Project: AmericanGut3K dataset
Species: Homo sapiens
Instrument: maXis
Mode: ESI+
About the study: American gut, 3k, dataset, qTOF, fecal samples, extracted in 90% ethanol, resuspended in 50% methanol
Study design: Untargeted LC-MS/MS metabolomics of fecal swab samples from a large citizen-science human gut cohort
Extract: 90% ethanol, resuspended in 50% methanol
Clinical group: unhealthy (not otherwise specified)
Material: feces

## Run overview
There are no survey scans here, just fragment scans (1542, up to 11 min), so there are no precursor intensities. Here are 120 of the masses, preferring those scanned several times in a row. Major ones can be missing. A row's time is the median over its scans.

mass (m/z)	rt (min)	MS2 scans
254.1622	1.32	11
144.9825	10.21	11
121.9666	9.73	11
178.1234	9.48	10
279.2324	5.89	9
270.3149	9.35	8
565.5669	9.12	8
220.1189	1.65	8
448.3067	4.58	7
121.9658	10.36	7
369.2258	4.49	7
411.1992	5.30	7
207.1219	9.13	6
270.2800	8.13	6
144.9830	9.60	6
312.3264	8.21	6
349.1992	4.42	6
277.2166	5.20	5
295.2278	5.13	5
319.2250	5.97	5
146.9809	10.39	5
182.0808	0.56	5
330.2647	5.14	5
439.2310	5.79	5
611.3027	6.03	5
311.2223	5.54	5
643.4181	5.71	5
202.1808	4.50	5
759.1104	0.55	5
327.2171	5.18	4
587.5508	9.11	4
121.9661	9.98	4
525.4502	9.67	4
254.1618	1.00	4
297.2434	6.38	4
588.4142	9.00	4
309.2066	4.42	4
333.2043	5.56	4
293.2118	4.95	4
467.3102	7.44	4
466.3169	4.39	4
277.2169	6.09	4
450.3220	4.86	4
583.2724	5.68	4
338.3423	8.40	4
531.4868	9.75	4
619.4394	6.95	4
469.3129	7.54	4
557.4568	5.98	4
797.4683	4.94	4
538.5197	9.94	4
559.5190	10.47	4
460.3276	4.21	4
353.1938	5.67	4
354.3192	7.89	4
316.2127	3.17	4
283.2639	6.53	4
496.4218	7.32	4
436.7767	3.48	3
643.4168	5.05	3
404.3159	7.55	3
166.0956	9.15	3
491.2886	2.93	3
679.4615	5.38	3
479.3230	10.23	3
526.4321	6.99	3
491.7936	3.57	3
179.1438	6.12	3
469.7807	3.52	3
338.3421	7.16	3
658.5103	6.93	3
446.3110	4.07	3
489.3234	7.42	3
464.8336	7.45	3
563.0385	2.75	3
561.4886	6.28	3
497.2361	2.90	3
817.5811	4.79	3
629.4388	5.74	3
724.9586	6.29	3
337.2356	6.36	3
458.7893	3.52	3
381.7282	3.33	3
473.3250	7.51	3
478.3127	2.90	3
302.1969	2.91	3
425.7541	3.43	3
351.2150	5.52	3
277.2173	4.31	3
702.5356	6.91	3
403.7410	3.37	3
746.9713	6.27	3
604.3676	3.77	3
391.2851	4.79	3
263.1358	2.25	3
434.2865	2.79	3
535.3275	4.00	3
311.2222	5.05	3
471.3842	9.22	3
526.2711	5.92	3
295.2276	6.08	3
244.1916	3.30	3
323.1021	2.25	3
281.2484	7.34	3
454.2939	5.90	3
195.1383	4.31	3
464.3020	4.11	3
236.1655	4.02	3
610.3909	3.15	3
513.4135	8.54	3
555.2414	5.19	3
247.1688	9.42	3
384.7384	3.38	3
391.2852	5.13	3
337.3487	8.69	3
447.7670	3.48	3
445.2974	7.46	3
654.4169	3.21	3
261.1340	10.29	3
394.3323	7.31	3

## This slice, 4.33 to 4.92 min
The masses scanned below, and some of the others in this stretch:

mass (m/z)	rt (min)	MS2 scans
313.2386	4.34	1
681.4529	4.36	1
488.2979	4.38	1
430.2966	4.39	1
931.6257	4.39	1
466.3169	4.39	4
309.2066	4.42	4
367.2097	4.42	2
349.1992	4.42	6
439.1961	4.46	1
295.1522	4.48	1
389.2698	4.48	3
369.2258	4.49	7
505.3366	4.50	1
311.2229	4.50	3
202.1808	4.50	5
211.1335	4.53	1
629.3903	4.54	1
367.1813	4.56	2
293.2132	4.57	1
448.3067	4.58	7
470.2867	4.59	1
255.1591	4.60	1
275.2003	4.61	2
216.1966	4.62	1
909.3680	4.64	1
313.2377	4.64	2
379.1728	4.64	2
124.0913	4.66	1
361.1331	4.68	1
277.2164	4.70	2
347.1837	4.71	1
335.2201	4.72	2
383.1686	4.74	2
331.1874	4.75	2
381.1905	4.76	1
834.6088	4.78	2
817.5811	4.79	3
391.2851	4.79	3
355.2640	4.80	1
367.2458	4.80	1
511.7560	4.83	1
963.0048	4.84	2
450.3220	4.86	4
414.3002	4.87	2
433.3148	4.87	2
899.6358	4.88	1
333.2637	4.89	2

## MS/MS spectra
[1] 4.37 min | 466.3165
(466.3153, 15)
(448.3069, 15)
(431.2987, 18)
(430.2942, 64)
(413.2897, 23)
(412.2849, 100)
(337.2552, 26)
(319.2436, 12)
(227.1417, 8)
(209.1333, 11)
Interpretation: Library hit: glycocholic acid; C26H43NO6; [M+H]+; CC(CCC(=O)NCC(=O)O)C1CCC2C3C(O)CC4CC(O)CCC4(C)C3CC(O)C12C. (Lipids and lipid-like molecules / Steroids and steroid derivatives).
Assigned peaks:
209.1333 C16H17+
319.2436 C24H31+
337.2552 C24H33O+
412.2849 C26H38NO3+ (3 H2O lost)
430.2942 C26H40NO4+ (2 H2O lost)
448.3069 C26H42NO5+ (H2O lost)

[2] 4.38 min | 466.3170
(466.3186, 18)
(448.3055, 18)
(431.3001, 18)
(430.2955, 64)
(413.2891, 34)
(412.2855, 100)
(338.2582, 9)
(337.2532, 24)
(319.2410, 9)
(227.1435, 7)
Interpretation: [M+H]+ of glycocholic acid (C26H43NO6); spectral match. C(=O)(CCC(C)C1CCC2C3C(O)CC4CC(O)CCC4(C)C3CC(O)C12C)NCC(=O)O. (Steroids and steroid derivatives).
Assigned peaks:
227.1435 C16H19O+
319.2410 C24H31+
337.2532 C24H33O+
412.2855 C26H38NO3+ (3 H2O lost)
430.2955 C26H40NO4+ (2 H2O lost)
448.3055 C26H42NO5+ (H2O lost)
466.3186 C26H44NO6+ precursor

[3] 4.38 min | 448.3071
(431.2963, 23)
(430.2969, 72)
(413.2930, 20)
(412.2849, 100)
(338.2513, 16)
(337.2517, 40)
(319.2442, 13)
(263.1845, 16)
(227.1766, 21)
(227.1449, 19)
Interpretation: The ion is C26H42NO5+. Class: Steroids and steroid derivatives.
Assigned peaks:
227.1449 C16H19O+
263.1845 C13H27O5+ (C13H15N lost)
319.2442 C24H31+
337.2517 C24H33O+
412.2849 C26H38NO3+ (2 H2O lost)
413.2930 C26H39NO3+•
430.2969 C26H40NO4+ (H2O lost)

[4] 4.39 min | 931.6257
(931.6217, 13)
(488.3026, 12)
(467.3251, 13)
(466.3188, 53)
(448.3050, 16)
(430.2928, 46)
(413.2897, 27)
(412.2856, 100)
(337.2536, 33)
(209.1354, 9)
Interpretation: Elutes with scan 1, and the two masses fit one molecule, C26H43NO6, as [M+H]+ there and [2M+H]+ here. That would make the ion C52H87N2O12+.
Assigned peaks:
337.2536 C24H33O+
412.2856 C26H38NO3+
448.3050 C26H42NO5+
466.3188 C26H44NO6+
488.3026 C28H42NO6+
931.6217 C52H87N2O12+ precursor

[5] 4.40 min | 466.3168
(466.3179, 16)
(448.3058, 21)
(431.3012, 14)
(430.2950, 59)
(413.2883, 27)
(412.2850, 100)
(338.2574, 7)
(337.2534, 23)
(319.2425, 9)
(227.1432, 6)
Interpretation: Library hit: glycocholic acid; C26H43NO6; [M+H]+; CC(CCC(=O)NCC(=O)O)C1CCC2C3C(O)CC4CC(O)CCC4(C)C3CC(O)C12C. Compound class: Steroids and steroid derivatives.
Assigned peaks:
227.1432 C16H19O+
319.2425 C24H31+
337.2534 C24H33O+
412.2850 C26H38NO3+ (3 H2O lost)
430.2950 C26H40NO4+ (2 H2O lost)
448.3058 C26H42NO5+ (H2O lost)
466.3179 C26H44NO6+ precursor

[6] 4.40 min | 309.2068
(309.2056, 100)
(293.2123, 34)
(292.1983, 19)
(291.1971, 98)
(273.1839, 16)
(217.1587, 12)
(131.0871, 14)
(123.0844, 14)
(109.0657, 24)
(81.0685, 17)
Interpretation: The ion is C18H29O4+.
Assigned peaks:
109.0657 C7H9O+
217.1587 C15H21O+ (C3H8O3 lost)
273.1839 C18H25O2+ (2 H2O lost)
291.1971 C18H27O3+ (H2O lost)
309.2056 C18H29O4+ precursor

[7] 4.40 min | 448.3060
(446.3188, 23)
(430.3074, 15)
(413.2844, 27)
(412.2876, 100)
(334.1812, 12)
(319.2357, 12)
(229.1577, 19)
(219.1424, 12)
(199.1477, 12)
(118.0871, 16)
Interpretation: The ion is C26H42NO5+. Class: Steroids and steroid derivatives.
Ranked candidates:
CC(CCC(=O)NCC(=O)O)C1CCC2C3CC(O)C4CC(O)CCC4(C)C3CC(O)C12C as [M+H-H2O]+: 0.07
7-oxo-glycolithocholate, CC(CCC(=O)NCC(=O)O)C1CCC2C3C(=O)CC4CC(O)CCC4(C)C3CCC12C as [M+H]+: 0.04
something else: 0.89
Assigned peaks:
118.0871 C5H12NO2+
199.1477 C15H19+
229.1577 C16H21O+
412.2876 C26H38NO3+ (2 H2O lost)

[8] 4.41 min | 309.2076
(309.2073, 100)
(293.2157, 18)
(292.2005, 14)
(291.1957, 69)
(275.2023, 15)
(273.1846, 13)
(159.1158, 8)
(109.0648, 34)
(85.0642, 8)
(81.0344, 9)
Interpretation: Ion formula probably C18H29O4+.
Assigned peaks:
81.0344 C5H5O+
85.0642 C5H9O+
109.0648 C7H9O+
273.1846 C18H25O2+ (2 H2O lost)
291.1957 C18H27O3+ (H2O lost)
309.2073 C18H29O4+ precursor

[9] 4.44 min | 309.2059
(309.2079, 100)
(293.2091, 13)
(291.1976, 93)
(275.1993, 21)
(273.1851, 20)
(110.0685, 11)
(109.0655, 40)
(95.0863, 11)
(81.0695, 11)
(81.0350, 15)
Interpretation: The ion is C18H29O4+.
Assigned peaks:
81.0695 C6H9+
95.0863 C7H11+
109.0655 C7H9O+
273.1851 C18H25O2+ (2 H2O lost)
291.1976 C18H27O3+ (H2O lost)
309.2079 C18H29O4+ precursor

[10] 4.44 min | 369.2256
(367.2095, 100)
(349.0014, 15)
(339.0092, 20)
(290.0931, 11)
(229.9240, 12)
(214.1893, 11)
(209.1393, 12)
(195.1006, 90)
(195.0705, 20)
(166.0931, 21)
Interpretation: No confident formula. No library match.

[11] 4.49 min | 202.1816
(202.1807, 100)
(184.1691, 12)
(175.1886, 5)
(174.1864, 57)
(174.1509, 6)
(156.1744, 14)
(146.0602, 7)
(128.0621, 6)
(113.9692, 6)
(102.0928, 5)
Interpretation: C11H24NO2+; most likely C11H23NO2 as [M+H]+. No structure assigned. A better scan would help confirm this.
Assigned peaks:
156.1744 C10H22N+ (CH2O2 lost)
174.1864 C10H24NO+ (CO lost)
184.1691 C11H22NO+ (H2O lost)
202.1807 C11H24NO2+ precursor

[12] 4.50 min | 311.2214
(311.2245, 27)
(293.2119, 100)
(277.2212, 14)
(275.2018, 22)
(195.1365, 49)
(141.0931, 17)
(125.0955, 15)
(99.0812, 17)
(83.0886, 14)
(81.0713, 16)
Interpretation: The ion is C18H31O4+.
Assigned peaks:
99.0812 C6H11O+
125.0955 C8H13O+ (C10H18O3 lost)
275.2018 C18H27O2+ (2 H2O lost)
293.2119 C18H29O3+ (H2O lost)
311.2245 C18H31O4+ precursor

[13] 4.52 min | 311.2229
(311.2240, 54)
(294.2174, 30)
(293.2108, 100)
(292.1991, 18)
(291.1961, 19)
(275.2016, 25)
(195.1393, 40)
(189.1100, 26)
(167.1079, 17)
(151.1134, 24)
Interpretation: C18H31O4+; most likely C18H30O4 as [M+H]+. No structure assigned.

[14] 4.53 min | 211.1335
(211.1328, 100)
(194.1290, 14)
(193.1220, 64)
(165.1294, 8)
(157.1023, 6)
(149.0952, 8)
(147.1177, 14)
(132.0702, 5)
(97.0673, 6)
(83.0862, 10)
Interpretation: The ion is C12H19O3+.
Assigned peaks:
83.0862 C6H11+ (C6H8O3 lost)
147.1177 C11H15+ (CH2O2 + H2O lost)
157.1023 C12H13+ (3 H2O lost)
193.1220 C12H17O2+ (H2O lost)
211.1328 C12H19O3+ precursor

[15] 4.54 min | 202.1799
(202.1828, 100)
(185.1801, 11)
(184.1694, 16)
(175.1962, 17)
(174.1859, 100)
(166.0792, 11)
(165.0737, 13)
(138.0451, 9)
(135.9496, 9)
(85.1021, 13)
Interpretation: Neutral losses: H2O to 184.1694, CO to 174.1859. Fragments with one fitting formula: 174.1859 C10H24NO+, 85.1021 C6H13+. Ranked ion formulas (unconfirmed): C11H24NO2+ 0.42. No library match.

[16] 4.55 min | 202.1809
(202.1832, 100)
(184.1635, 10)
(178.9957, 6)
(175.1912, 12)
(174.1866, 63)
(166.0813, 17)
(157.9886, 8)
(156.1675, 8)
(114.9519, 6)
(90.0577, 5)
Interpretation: Neutral losses: CO to 174.1866. Fragments with one fitting formula: 174.1866 C10H24NO+. Ranked ion formulas (unconfirmed): C11H24NO2+ 0.09. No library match.

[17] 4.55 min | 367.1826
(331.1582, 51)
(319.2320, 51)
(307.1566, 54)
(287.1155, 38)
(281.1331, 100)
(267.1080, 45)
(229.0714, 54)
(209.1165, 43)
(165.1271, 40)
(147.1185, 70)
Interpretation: No confident formula. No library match.

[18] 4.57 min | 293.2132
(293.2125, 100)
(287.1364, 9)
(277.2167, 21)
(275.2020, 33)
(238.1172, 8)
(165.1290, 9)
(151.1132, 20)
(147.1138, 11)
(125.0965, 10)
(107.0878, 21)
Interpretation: Ion formula probably C18H29O3+. A better scan would help confirm this.

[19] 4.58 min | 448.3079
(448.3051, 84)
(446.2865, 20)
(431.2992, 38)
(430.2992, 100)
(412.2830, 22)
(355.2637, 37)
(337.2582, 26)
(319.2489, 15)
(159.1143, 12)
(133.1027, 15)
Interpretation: Ion formula probably C26H42NO5+. A better scan would help confirm this.

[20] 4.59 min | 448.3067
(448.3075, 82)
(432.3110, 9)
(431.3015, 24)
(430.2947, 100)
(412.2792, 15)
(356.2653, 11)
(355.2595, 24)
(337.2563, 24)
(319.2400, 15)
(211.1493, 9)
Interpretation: The ion is C26H42NO5+. Class: Steroids and steroid derivatives. A better scan would help confirm this.
Assigned peaks:
211.1493 C16H19+
430.2947 C26H40NO4+ (H2O lost)
431.3015 C26H41NO4+•
448.3075 C26H42NO5+ precursor

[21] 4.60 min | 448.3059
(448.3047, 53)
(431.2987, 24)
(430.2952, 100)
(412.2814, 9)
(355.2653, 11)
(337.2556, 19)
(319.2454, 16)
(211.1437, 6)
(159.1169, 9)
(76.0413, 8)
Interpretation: Tentatively glycocholic acid, CC(CCC(=O)NCC(=O)O)C1CCC2C3C(O)CC4CC(O)CCC4(C)C3CC(O)C12C or a related isomer (C26H43NO6, [M+H-H2O]+). Class: Steroids and steroid derivatives. A better scan would help confirm this.
Assigned peaks:
159.1169 C12H15+
355.2653 C24H35O2+ (C2H7NO3 lost)
430.2952 C26H40NO4+ (H2O lost)
448.3047 C26H42NO5+ precursor

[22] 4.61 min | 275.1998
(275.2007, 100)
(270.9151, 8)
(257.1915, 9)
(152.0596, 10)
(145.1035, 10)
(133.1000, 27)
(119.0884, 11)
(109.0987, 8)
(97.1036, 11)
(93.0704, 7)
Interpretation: Fragments with one fitting formula: 93.0704 C7H9+. No confident formula. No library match.

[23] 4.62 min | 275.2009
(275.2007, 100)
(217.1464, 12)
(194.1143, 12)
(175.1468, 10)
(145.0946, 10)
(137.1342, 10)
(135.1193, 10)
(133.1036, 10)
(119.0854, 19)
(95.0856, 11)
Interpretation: Ion formula probably C18H27O2+.

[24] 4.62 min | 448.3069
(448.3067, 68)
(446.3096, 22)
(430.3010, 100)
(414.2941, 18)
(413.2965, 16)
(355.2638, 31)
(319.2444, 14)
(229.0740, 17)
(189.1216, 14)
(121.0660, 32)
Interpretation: C26H42NO5+; most likely C26H41NO5 as [M+H]+. No structure assigned.

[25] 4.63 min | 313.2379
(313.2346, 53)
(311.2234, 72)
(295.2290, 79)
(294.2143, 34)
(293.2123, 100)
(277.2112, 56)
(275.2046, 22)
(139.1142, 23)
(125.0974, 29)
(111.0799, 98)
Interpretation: Neutral losses: H2O to 295.2290. Ranked ion formulas (unconfirmed): C18H33O4+ 0.90. The first would be C18H32O4 as [M+H]+. Under C18H33O4+: assigned ions: 295.2290 C18H31O3+, 111.0799 C7H11O+. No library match.

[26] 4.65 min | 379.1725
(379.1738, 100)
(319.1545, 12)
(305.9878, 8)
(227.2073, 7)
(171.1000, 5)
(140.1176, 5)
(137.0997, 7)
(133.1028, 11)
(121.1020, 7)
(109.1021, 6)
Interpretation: Ion formula probably C18H28NaO7+.

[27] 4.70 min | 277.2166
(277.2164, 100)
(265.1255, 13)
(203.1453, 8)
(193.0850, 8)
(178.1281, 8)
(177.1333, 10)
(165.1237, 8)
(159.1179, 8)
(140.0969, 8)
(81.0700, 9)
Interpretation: Ion formula probably C18H29O2+.

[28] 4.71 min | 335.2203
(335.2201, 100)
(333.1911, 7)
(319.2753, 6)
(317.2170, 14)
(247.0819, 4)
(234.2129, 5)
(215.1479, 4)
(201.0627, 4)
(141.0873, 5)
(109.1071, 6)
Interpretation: Ion formula probably C18H32NaO4+. A better scan would help confirm this.

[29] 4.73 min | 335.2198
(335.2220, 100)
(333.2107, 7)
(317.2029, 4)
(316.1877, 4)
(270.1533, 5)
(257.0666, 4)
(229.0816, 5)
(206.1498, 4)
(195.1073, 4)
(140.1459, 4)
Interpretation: Ion formula probably C18H32NaO4+.

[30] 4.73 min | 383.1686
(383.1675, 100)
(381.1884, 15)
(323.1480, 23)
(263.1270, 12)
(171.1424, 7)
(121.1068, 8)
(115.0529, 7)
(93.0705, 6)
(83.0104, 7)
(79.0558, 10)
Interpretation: Ion formula probably C17H28NaO8+. A better scan would help confirm this.

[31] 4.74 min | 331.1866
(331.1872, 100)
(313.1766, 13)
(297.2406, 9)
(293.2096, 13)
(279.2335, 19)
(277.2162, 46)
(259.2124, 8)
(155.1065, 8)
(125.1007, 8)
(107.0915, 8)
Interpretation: Neutral losses: H2O to 313.1766. No confident formula. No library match.

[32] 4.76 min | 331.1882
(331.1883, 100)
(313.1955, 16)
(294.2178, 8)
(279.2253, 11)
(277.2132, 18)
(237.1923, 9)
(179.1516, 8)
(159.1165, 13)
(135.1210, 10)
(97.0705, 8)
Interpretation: Ion formula probably C18H28NaO4+.

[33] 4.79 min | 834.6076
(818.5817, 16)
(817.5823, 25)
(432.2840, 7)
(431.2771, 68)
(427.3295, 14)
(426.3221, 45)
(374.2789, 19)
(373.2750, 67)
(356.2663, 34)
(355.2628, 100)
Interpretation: The ion is C48H84NO10+. Class: Steroids and steroid derivatives.
Assigned peaks:
355.2628 C24H35O2+
373.2750 C24H37O3+
426.3221 C24H44NO5+
431.2771 C26H39O5+
817.5823 C48H81O10+ (NH3 lost)
818.5817 C47H80NO10+ (CH4 lost)

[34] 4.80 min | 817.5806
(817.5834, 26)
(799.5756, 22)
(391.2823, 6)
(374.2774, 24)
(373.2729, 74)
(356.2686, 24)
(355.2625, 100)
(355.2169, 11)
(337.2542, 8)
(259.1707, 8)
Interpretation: Ion formula probably C48H81O10+.
Assigned peaks:
259.1707 C17H23O2+
337.2542 C24H33O+
355.2625 C24H35O2+
373.2729 C24H37O3+
799.5756 C48H79O9+ (H2O lost)
817.5834 C48H81O10+ precursor

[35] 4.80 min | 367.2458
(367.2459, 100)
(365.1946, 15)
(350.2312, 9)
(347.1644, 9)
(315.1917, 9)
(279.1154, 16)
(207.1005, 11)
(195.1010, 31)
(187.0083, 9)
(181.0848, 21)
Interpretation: Ion formula probably C19H36NaO5+. The call may need more than this one scan.

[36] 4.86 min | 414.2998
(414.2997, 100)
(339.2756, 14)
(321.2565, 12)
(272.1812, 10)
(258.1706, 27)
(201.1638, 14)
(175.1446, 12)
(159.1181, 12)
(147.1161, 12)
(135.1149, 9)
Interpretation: The ion is C26H40NO3+. Possibly formed in the source.

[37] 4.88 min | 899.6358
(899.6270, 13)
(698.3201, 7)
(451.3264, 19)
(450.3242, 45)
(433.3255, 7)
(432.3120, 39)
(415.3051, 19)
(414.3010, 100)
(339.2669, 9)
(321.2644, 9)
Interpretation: The ion is C52H87N2O10+. Class: Steroids and steroid derivatives.
Assigned peaks:
321.2644 C17H37O5+
414.3010 C26H40NO3+
432.3120 C26H42NO4+
433.3255 C22H45N2O6+
450.3242 C26H44NO5+
899.6270 C52H87N2O10+ precursor

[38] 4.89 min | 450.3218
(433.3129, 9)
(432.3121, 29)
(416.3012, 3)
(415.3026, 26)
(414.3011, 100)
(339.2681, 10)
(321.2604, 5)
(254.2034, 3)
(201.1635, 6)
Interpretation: Putatively Glycoursodeoxycholic acid (C26H43NO5, [M+H]+): CC(CCC(=O)NCC(=O)O)C1CCC2C3C(O)CC4CC(O)CCC4(C)C3CCC12C. Compound class: Lipids and lipid-like molecules / Steroids and steroid derivatives.
Assigned peaks:
201.1635 C15H21+
339.2681 C24H35O+
414.3011 C26H40NO3+ (2 H2O lost)
432.3121 C26H42NO4+ (H2O lost)

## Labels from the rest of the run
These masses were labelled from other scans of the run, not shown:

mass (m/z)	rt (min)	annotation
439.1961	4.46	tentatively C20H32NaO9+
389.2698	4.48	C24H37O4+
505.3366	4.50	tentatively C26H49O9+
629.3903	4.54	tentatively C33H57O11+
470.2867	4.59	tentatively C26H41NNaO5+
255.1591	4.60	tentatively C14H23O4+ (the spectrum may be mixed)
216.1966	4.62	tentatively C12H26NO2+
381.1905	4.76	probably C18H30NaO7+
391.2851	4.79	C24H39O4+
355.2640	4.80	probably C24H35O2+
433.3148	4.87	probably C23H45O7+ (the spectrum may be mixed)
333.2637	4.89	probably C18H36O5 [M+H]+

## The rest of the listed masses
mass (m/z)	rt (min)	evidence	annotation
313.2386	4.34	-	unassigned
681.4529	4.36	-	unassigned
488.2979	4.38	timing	probably [M+Na]+ of the molecule that gives 466.3169 (putatively glycocholic acid)
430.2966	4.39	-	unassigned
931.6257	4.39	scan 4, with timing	probably [2M+H]+ of the molecule that gives 466.3169 (putatively glycocholic acid)
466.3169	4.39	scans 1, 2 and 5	putatively glycocholic acid, C26H43NO6 [M+H]+
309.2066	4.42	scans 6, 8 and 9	C18H29O4+
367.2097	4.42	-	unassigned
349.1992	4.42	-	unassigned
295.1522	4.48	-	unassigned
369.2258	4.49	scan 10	unassigned
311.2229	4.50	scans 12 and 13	probably C18H30O4 [M+H]+
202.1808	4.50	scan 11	probably C11H23NO2 [M+H]+
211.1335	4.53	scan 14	C12H19O3+
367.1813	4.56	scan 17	unassigned
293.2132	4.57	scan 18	tentatively C18H29O3+
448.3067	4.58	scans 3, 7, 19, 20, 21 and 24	tentatively glycocholic acid or an isomer, C26H43NO6 [M+H-H2O]+
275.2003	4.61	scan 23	tentatively C18H27O2+
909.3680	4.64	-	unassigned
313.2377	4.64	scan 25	unassigned
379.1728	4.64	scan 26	tentatively C18H28NaO7+
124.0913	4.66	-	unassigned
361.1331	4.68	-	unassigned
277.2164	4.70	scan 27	tentatively C18H29O2+
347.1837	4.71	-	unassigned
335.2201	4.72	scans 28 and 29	tentatively C18H32NaO4+
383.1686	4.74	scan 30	tentatively C17H28NaO8+
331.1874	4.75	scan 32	tentatively C18H28NaO4+
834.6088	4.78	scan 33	C48H84NO10+
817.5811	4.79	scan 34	tentatively C48H81O10+
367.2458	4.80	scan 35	tentatively C19H36NaO5+
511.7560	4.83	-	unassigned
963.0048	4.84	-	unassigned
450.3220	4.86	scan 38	putatively Glycoursodeoxycholic acid, C26H43NO5 [M+H]+
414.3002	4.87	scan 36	probably C26H40NO3+
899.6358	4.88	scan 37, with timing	probably [2M+H]+ of the molecule that gives 450.3220 (putatively Glycoursodeoxycholic acid)

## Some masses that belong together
- At 4.39 min, 3 masses probably come from one molecule, putatively glycocholic acid (C26H43NO6): 466.3169 [M+H]+, 488.2979 [M+Na]+ and 931.6257 [2M+H]+.
- At 4.86 min, 2 masses probably come from one molecule, putatively Glycoursodeoxycholic acid (C26H43NO5): 450.3220 [M+H]+ and 899.6358 [2M+H]+.